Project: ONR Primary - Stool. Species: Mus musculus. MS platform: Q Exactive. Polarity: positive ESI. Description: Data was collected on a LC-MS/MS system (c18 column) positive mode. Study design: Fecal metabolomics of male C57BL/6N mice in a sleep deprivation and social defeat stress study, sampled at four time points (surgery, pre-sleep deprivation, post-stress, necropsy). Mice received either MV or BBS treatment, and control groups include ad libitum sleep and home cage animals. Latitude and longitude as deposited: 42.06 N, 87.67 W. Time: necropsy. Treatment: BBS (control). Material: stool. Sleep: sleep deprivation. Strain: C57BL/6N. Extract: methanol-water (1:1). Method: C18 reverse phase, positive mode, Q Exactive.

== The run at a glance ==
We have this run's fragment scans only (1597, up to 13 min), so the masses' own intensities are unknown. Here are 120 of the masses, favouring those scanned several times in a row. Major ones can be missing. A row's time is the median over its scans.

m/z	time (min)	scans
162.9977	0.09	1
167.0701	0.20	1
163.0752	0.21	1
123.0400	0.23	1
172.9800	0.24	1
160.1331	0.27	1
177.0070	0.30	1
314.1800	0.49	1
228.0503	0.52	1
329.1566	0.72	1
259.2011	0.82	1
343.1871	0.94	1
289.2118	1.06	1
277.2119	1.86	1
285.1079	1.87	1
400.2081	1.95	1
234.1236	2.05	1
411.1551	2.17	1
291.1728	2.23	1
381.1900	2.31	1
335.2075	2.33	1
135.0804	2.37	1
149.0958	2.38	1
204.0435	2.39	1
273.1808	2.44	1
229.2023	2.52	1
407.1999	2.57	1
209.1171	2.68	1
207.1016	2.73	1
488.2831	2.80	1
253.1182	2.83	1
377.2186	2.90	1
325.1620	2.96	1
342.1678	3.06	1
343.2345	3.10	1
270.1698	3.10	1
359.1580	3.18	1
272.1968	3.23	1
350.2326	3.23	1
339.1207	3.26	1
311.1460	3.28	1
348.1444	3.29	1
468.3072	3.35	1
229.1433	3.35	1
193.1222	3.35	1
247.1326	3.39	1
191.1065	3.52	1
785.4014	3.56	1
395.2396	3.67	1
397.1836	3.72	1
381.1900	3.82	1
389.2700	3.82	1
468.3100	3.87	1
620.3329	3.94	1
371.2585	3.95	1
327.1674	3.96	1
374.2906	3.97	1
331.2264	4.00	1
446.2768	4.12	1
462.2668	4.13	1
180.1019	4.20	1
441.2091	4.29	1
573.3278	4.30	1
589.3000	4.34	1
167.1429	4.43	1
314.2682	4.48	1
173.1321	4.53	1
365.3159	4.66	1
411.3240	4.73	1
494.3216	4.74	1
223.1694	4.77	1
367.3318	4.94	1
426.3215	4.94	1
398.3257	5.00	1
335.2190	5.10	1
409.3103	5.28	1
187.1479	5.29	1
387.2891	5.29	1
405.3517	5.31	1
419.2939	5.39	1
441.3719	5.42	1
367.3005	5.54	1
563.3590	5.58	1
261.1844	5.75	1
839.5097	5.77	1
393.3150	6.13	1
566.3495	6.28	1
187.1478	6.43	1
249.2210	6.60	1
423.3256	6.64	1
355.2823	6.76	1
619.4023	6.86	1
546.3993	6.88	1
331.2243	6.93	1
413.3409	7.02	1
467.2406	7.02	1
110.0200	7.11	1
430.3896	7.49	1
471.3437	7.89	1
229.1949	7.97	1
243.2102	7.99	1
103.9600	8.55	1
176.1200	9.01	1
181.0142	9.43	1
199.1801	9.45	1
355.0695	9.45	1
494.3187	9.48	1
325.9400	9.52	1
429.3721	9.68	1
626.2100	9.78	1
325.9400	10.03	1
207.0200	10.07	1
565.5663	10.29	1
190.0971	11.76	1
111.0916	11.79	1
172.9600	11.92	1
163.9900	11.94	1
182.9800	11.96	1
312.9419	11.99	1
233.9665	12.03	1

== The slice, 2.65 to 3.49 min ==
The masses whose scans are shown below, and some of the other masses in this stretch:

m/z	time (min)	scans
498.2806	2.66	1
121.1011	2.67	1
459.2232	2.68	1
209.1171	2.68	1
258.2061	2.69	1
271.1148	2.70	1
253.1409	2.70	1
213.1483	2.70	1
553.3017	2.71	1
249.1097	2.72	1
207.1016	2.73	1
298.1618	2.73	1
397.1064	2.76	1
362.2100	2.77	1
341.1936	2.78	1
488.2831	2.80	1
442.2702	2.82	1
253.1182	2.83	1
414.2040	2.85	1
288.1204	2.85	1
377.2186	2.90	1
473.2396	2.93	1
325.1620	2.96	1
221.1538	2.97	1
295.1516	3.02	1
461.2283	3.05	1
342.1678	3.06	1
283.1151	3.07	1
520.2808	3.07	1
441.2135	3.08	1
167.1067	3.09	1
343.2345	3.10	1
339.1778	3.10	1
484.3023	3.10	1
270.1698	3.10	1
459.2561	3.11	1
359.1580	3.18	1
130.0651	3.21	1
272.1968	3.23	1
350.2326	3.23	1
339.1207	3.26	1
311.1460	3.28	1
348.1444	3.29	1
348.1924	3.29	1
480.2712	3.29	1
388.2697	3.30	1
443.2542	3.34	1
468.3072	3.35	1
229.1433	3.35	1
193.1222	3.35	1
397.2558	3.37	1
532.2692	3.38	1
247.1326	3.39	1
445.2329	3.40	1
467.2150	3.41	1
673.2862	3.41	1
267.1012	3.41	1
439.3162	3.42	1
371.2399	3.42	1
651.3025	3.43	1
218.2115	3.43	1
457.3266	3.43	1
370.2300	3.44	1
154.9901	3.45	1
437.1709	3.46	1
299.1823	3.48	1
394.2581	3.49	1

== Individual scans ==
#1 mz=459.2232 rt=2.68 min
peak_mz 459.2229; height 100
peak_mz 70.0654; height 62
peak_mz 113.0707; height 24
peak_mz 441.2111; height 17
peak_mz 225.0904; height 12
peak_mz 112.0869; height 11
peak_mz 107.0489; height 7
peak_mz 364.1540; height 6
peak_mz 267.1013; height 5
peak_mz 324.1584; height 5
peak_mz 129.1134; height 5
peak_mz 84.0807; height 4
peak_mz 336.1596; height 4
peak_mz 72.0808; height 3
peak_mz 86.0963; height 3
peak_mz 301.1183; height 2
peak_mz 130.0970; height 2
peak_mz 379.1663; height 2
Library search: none. Tentative formulas, best first: C23H31N4O6+ 0.80. If right, neutral C23H30N4O6, [M+H]+. Under C23H31N4O6+: fragments: 441.2111 C23H29N4O5+, 364.1540 C22H22NO4+, 336.1596 C21H22NO3+, 324.1584 C20H22NO3+, 267.1013 C17H15O3+, 225.0904 C15H13O2+, 129.1134 C5H13N4+, 113.0707 C5H9N2O+, 112.0869 C5H10N3+, 107.0489 C7H7O+, 86.0963 C5H12N+, 84.0807 C5H10N+, 72.0808 C4H10N+, 70.0654 C4H8N+.

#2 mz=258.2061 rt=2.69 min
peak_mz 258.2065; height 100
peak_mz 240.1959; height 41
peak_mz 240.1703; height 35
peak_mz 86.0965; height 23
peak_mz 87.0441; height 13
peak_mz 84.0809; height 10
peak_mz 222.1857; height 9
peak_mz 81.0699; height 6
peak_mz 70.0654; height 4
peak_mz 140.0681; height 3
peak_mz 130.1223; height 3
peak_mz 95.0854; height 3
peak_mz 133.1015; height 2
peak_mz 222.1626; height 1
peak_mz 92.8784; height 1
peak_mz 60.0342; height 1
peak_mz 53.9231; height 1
C14H28NO3+; most likely C14H27NO3 as [M+H]+. No structure assigned. (p = 0.71).
Possible structures for C14H27NO3 [M+H]+ (probability):
CC1NC(CCCCCCCC(=O)O)CCC1O (0.12)
other (0.88)
Peak assignments:
70.0654 C4H8N+
81.0699 C6H9+
84.0809 C5H10N+
86.0965 C5H12N+
87.0441 C4H7O2+
95.0854 C7H11+
130.1223 C7H16NO+
133.1015 C10H13+
222.1857 C14H24NO+
240.1959 C14H26NO2+
258.2065 C14H28NO3+ (precursor)

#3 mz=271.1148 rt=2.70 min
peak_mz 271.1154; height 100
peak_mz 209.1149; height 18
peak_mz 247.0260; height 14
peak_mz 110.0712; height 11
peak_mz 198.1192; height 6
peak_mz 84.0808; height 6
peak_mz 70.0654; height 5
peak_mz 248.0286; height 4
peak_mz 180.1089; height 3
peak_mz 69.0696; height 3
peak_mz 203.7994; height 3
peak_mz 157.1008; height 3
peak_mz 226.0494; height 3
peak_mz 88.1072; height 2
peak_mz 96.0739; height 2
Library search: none. No confident formula. Small ions: 157.1008 C12H13+, 110.0712 C5H8N3+, 84.0808 C5H10N+, 70.0654 C4H8N+, 69.0696 C5H9+. Commonly read as 110.0712 (histidine immonium), 84.0808 (lysine or pipecolate immonium), 70.0654 (proline immonium), though other structures fit.

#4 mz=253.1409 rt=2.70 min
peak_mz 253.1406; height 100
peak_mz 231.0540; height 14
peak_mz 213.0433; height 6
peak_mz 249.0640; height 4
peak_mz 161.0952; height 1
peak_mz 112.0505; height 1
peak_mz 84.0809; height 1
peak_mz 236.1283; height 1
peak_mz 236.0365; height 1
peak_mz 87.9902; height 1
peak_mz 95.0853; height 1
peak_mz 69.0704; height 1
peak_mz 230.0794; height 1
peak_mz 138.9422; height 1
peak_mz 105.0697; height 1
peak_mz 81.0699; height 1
Best ion formula, uncertain: C12H22NaO4+. This spectrum alone may not be enough to confirm it.

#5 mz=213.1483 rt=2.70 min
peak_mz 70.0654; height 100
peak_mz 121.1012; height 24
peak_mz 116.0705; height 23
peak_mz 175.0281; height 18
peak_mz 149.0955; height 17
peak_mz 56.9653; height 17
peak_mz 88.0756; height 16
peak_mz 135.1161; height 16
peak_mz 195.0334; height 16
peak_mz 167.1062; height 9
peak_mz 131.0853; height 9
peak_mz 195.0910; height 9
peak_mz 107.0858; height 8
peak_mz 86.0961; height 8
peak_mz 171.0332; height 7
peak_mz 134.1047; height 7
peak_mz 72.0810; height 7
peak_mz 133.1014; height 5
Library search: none. No confident formula. Small ions: 135.1161 C10H15+, 121.1012 C9H13+, 107.0858 C8H11+.

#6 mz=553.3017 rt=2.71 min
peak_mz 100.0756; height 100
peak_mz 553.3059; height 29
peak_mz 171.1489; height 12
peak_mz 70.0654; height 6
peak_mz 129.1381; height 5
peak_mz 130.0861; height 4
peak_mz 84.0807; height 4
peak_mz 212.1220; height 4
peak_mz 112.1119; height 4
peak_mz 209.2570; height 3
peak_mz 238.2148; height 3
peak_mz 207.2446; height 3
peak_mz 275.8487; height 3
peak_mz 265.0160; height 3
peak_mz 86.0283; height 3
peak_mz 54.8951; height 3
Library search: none. Tentative formulas, best first: C30H41N4O6+ 0.09. Small ions: 100.0756 C5H10NO+, 70.0654 C4H8N+.

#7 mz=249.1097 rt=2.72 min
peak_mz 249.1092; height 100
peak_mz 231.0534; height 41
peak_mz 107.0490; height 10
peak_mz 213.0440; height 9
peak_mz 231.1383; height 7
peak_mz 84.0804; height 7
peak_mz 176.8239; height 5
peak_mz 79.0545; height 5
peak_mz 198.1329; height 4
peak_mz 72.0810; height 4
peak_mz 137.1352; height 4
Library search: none. No confident formula. Small ions: 107.0490 C7H7O+, 84.0804 C5H10N+, 79.0545 C6H7+, 72.0810 C4H10N+. Commonly read as 84.0804 (lysine or pipecolate immonium), though other structures fit.

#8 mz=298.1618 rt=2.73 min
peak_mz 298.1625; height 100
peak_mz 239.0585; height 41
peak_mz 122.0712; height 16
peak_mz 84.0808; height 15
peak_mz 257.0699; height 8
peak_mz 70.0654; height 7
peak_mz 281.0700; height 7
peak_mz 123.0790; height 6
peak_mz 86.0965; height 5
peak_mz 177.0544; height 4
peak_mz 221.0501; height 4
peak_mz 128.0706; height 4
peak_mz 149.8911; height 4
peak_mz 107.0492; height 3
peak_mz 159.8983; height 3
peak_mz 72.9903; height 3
Best ion formula, uncertain: C13H25NNaO5+. This ion alone may not settle the call.

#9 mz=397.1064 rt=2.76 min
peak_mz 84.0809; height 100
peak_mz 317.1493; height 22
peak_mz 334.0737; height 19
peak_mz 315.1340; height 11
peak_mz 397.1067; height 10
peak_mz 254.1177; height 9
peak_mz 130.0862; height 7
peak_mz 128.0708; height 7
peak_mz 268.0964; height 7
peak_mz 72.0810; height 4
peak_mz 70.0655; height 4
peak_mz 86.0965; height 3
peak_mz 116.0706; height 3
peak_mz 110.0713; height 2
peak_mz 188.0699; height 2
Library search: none. Tentative formulas, best first: C17H21N2O7S+ 0.57. If right, neutral C17H20N2O7S, [M+H]+. Under C17H21N2O7S+: assigned ions: 334.0737 C16H16NO5S+, 317.1493 C17H21N2O4+, 315.1340 C17H19N2O4+, 268.0964 C16H14NO3+, 254.1177 C16H16NO2+, 130.0862 C6H12NO2+, 128.0708 C6H10NO2+, 84.0809 C5H10N+. Losses from the precursor: SO3 to 317.1493.

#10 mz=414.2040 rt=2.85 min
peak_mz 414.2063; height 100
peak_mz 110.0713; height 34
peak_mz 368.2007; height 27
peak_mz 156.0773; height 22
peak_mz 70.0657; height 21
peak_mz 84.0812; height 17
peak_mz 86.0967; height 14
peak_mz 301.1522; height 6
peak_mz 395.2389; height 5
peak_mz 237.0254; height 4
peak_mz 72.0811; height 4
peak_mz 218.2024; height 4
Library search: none. Tentative formulas, best first: C19H32N3O5S+ 0.15. Small ions: 110.0713 C5H8N3+, 86.0967 C5H12N+, 84.0812 C5H10N+, 72.0811 C4H10N+, 70.0657 C4H8N+. Commonly read as 110.0713 (histidine immonium), 86.0967 (leucine or isoleucine immonium), 84.0812 (lysine or pipecolate immonium), though other structures fit.

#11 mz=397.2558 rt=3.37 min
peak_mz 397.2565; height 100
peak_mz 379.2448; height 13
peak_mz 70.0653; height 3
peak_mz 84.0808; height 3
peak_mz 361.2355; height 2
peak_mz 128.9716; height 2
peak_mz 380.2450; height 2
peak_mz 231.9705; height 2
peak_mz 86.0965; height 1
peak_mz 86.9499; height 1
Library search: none. No confident formula. Losses from the precursor: H2O to 379.2448, 2 H2O to 361.2355. Small ions: 86.0965 C5H12N+, 84.0808 C5H10N+, 70.0653 C4H8N+. Commonly read as 84.0808 (lysine or pipecolate immonium), 70.0653 (proline immonium), though other structures fit.

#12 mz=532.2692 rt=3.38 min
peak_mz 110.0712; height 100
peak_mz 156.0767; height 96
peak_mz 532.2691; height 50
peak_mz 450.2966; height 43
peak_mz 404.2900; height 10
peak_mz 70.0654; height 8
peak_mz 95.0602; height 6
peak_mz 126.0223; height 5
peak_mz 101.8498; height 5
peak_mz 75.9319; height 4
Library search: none. Tentative formulas, best first: C24H42N3O8S+ 0.09. Small ions: 156.0767 C6H10N3O2+, 110.0712 C5H8N3+, 95.0602 C5H7N2+, 70.0654 C4H8N+. Commonly read as 110.0712 (histidine immonium), though other structures fit.

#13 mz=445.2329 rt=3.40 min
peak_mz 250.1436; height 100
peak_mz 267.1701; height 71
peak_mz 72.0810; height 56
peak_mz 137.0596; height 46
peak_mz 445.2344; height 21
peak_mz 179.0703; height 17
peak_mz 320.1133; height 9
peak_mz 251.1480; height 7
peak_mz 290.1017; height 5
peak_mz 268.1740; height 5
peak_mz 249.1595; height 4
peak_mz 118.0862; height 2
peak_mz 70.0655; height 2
[M+H]+ of C24H32N2O6; best candidate, uncertain: JBIR-94, COc1cc(CCC(=O)NCCCCNC(=O)CCc2ccc(O)c(OC)c2)ccc1O. (p = 0.69). Class: Phenols.
Possible structures for C24H32N2O6 [M+H]+ (probability):
JBIR-94, COc1cc(CCC(=O)NCCCCNC(=O)CCc2ccc(O)c(OC)c2)ccc1O (0.69)
other (0.31)
Peak assignments:
72.0810 C4H10N+
137.0596 C8H9O2+
179.0703 C10H11O3+
250.1436 C14H20NO3+
267.1701 C14H23N2O3+
290.1017 C15H16NO5+
320.1133 C16H18NO6+
445.2344 C24H33N2O6+ (precursor)

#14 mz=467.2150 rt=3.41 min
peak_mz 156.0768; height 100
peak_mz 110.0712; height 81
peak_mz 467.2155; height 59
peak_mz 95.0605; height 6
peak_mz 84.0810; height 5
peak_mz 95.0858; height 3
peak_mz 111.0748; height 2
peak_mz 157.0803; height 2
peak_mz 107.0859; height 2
Appears at about the same time as scan 13, and together they fit one molecule, C24H32N2O6, as [M+H]+ there and [M+Na]+ here. That would make the ion C24H32N2NaO6+.

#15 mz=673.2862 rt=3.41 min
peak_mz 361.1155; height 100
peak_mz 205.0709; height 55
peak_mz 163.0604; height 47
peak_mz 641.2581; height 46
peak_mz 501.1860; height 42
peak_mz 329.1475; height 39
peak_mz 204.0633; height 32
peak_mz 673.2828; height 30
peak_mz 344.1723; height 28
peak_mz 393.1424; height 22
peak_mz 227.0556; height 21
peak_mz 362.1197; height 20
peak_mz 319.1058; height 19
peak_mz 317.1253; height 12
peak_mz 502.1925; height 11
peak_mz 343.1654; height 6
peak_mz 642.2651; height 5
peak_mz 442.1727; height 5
Best ion formula, uncertain: C34H42N4NaO9+. A better scan would help confirm this. (p = 0.72).
Peak assignments:
204.0633 C9H11NNaO3+
319.1058 C17H16N2NaO3+
329.1475 C16H22N2NaO4+
344.1723 C20H23N3NaO+
393.1424 C20H22N2NaO5+
442.1727 C24H25N3NaO4+
641.2581 C33H38N4NaO8+
673.2828 C34H42N4NaO9+ (precursor)

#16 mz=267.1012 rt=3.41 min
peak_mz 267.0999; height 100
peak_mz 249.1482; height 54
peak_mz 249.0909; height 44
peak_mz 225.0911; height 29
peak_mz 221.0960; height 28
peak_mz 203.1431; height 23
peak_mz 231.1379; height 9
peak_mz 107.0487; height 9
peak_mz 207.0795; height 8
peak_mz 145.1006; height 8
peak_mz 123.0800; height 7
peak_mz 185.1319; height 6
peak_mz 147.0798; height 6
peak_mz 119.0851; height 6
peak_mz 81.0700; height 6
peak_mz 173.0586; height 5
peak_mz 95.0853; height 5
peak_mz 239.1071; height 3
Ion formula C17H15O3+; adduct and structure open. (p = 0.99).
Peak assignments:
81.0700 C6H9+
107.0487 C7H7O+
119.0851 C9H11+
147.0798 C10H11O+
207.0795 C15H11O+
221.0960 C16H13O+
225.0911 C15H13O2+
239.1071 C16H15O2+
249.0909 C17H13O2+
267.0999 C17H15O3+ (precursor)

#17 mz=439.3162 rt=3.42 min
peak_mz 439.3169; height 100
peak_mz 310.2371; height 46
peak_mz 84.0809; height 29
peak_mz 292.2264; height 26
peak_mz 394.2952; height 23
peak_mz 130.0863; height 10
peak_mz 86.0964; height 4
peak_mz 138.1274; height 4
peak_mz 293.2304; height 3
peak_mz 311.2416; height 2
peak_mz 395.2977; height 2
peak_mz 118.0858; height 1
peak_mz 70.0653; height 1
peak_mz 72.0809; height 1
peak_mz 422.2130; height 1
Best ion formula, uncertain: C24H43N2O5+. A better scan would help confirm this. (p = 0.73).
Peak assignments:
84.0809 C5H10N+
86.0964 C5H12N+
130.0863 C6H12NO2+
138.1274 C9H16N+
292.2264 C18H30NO2+
310.2371 C18H32NO3+
394.2952 C23H40NO4+
439.3169 C24H43N2O5+ (precursor)

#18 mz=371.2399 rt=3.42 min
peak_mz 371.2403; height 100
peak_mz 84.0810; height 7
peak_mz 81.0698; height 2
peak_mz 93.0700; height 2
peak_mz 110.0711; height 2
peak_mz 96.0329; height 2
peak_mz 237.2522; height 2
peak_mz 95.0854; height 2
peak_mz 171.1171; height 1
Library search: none. Tentative formulas, best first: C16H31N6O4+ 0.11. Small ions: 171.1171 C13H15+, 110.0711 C5H8N3+, 95.0854 C7H11+, 93.0700 C7H9+, 84.0810 C5H10N+, 81.0698 C6H9+. Commonly read as 110.0711 (histidine immonium), 84.0810 (lysine or pipecolate immonium), though other structures fit.

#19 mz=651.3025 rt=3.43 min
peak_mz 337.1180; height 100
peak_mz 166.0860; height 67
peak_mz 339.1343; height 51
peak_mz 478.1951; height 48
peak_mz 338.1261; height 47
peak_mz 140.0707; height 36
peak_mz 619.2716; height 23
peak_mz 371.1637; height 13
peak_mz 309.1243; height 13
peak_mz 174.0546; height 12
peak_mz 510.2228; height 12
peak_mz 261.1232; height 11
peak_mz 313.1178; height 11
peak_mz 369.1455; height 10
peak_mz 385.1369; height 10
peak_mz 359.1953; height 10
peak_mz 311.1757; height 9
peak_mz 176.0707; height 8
C34H43N4O9+; most likely C34H42N4O9 as [M+H]+. No structure assigned. (p = 0.86).
Peak assignments:
140.0707 C7H10NO2+
166.0860 C9H12NO2+
174.0546 C10H8NO2+
176.0707 C10H10NO2+
261.1232 C14H17N2O3+
309.1243 C18H17N2O3+
311.1757 C19H23N2O2+
313.1178 C17H17N2O4+
337.1180 C19H17N2O4+
338.1261 C19H18N2O4+•
339.1343 C19H19N2O4+
359.1953 C20H27N2O4+
369.1455 C20H21N2O5+
371.1637 C25H23O3+
510.2228 C27H32N3O7+

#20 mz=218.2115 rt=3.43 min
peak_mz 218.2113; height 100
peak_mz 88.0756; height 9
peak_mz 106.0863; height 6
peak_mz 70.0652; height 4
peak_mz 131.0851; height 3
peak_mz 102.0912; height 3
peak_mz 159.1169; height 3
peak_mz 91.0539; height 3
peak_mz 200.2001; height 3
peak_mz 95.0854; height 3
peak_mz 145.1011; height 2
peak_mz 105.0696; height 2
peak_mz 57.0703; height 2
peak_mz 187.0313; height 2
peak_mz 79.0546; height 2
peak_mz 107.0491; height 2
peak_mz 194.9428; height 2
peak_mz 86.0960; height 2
Ion formula C12H28NO2+; adduct and structure open. (p = 0.98).
Peak assignments:
57.0703 C4H9+
70.0652 C4H8N+
79.0546 C6H7+
86.0960 C5H12N+
88.0756 C4H10NO+
95.0854 C7H11+
102.0912 C5H12NO+
106.0863 C4H12NO2+
200.2001 C12H26NO+
218.2113 C12H28NO2+ (precursor)

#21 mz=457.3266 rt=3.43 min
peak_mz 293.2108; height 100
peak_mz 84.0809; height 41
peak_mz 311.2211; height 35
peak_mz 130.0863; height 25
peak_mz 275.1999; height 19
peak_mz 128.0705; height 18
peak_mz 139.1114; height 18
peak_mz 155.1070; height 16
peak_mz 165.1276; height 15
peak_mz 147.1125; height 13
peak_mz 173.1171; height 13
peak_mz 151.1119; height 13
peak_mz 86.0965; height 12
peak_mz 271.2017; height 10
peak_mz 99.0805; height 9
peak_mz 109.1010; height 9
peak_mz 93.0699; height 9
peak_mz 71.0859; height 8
Best ion formula, uncertain: C24H45N2O6+. A better scan would help confirm this. (p = 0.84).
Peak assignments:
71.0859 C5H11+
84.0809 C5H10N+
86.0965 C5H12N+
93.0699 C7H9+
99.0805 C6H11O+
109.1010 C8H13+
128.0705 C6H10NO2+
130.0863 C6H12NO2+
139.1114 C9H15O+
147.1125 C6H15N2O2+
151.1119 C10H15O+
155.1070 C9H15O2+
165.1276 C11H17O+
173.1171 C9H17O3+
271.2017 C14H27N2O3+
293.2108 C18H29O3+
311.2211 C18H31O4+

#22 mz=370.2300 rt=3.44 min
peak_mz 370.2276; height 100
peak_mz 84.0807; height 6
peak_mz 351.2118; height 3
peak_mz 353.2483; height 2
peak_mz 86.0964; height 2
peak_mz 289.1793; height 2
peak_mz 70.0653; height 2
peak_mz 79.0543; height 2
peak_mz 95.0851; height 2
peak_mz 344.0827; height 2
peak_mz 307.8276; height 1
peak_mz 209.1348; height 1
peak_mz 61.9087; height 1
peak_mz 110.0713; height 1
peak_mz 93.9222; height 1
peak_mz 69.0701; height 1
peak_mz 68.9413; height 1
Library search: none. No confident formula. Small ions: 110.0713 C5H8N3+, 95.0851 C7H11+, 86.0964 C5H12N+, 84.0807 C5H10N+, 79.0543 C6H7+, 70.0653 C4H8N+, 69.0701 C5H9+. Commonly read as 110.0713 (histidine immonium), 86.0964 (leucine or isoleucine immonium), 84.0807 (lysine or pipecolate immonium), though other structures fit.

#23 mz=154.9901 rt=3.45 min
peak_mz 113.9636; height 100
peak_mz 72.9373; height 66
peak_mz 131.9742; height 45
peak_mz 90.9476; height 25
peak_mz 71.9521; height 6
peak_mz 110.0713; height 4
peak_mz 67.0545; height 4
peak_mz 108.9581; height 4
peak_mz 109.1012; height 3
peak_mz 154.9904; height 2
Reads as inorganic or metal-containing ion. (p = 0.80)

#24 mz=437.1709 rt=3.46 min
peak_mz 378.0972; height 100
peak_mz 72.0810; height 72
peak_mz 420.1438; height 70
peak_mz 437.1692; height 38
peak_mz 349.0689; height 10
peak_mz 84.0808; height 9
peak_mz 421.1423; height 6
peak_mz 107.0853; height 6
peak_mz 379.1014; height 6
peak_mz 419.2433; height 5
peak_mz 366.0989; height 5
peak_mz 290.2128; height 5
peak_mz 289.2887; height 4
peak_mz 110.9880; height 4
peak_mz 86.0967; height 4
Best ion formula, uncertain: C24H25N2O6+. (p = 0.82).
Peak assignments:
72.0810 C4H10N+
84.0808 C5H10N+
107.0853 C8H11+
349.0689 C20H13O6+
378.0972 C21H16NO6+
420.1438 C24H22NO6+
437.1692 C24H25N2O6+ (precursor)

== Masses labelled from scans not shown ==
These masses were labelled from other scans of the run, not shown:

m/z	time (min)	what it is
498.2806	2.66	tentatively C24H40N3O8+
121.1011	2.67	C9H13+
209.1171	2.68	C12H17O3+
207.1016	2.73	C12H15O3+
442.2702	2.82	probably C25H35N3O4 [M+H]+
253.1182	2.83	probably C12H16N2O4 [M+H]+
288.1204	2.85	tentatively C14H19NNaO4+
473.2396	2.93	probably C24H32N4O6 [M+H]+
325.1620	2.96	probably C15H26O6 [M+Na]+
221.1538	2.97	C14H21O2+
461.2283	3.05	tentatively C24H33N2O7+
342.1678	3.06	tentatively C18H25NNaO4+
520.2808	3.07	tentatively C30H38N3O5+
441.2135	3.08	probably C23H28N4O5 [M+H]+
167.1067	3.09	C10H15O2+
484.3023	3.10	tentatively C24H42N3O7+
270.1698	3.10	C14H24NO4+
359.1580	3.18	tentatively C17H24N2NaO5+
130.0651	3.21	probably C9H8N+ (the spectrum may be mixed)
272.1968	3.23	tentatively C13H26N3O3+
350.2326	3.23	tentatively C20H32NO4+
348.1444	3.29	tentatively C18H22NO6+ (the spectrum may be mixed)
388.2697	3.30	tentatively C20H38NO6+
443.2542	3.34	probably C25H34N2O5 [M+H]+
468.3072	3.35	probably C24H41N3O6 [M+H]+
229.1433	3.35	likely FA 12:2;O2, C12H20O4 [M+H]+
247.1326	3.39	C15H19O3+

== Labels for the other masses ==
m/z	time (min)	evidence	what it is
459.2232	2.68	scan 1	unknown
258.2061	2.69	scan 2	probably C14H27NO3 [M+H]+
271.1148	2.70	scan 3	unknown
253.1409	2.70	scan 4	tentatively C12H22NaO4+
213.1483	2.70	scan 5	unknown
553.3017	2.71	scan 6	unknown
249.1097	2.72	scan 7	unknown
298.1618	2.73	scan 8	tentatively C13H25NNaO5+
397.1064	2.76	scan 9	unknown
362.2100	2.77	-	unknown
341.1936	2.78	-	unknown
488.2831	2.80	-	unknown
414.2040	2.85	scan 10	unknown
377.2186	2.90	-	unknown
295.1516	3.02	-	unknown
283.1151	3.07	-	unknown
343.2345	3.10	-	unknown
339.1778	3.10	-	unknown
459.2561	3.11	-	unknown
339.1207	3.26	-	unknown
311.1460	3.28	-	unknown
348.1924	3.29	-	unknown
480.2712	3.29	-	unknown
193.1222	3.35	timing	probably [M+H-2H2O]+ of the molecule that gives 229.1433 (likely FA 12:2;O2)
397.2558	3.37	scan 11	unknown
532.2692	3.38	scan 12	unknown
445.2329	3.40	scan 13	tentatively JBIR-94, C24H32N2O6 [M+H]+
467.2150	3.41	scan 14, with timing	probably [M+Na]+ of the molecule that gives 445.2329 (tentatively JBIR-94)
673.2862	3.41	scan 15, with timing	probably [M+Na]+ of the molecule that gives 651.3025 (C34H42N4O9)
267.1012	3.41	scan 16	C17H15O3+
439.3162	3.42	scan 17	tentatively C24H43N2O5+
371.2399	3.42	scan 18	unknown
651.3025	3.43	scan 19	probably C34H42N4O9 [M+H]+
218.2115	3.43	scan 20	C12H28NO2+
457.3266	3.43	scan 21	tentatively C24H45N2O6+
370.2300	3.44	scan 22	unknown
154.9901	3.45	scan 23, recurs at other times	probably an inorganic or metal-containing ion (perhaps background, or a peak's tail)
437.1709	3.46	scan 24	tentatively C24H25N2O6+
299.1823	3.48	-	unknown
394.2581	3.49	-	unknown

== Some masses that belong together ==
- At 3.35 min, 2 masses probably come from one molecule, likely FA 12:2;O2 (C12H20O4): 229.1433 [M+H]+ and 193.1222 [M+H-2H2O]+.
- At 3.40 min, 2 masses probably come from one molecule, tentatively JBIR-94 (C24H32N2O6): 445.2329 [M+H]+ and 467.2150 [M+Na]+.
- At 3.43 min, 2 masses probably come from one molecule, C34H42N4O9: 651.3025 [M+H]+ and 673.2862 [M+Na]+.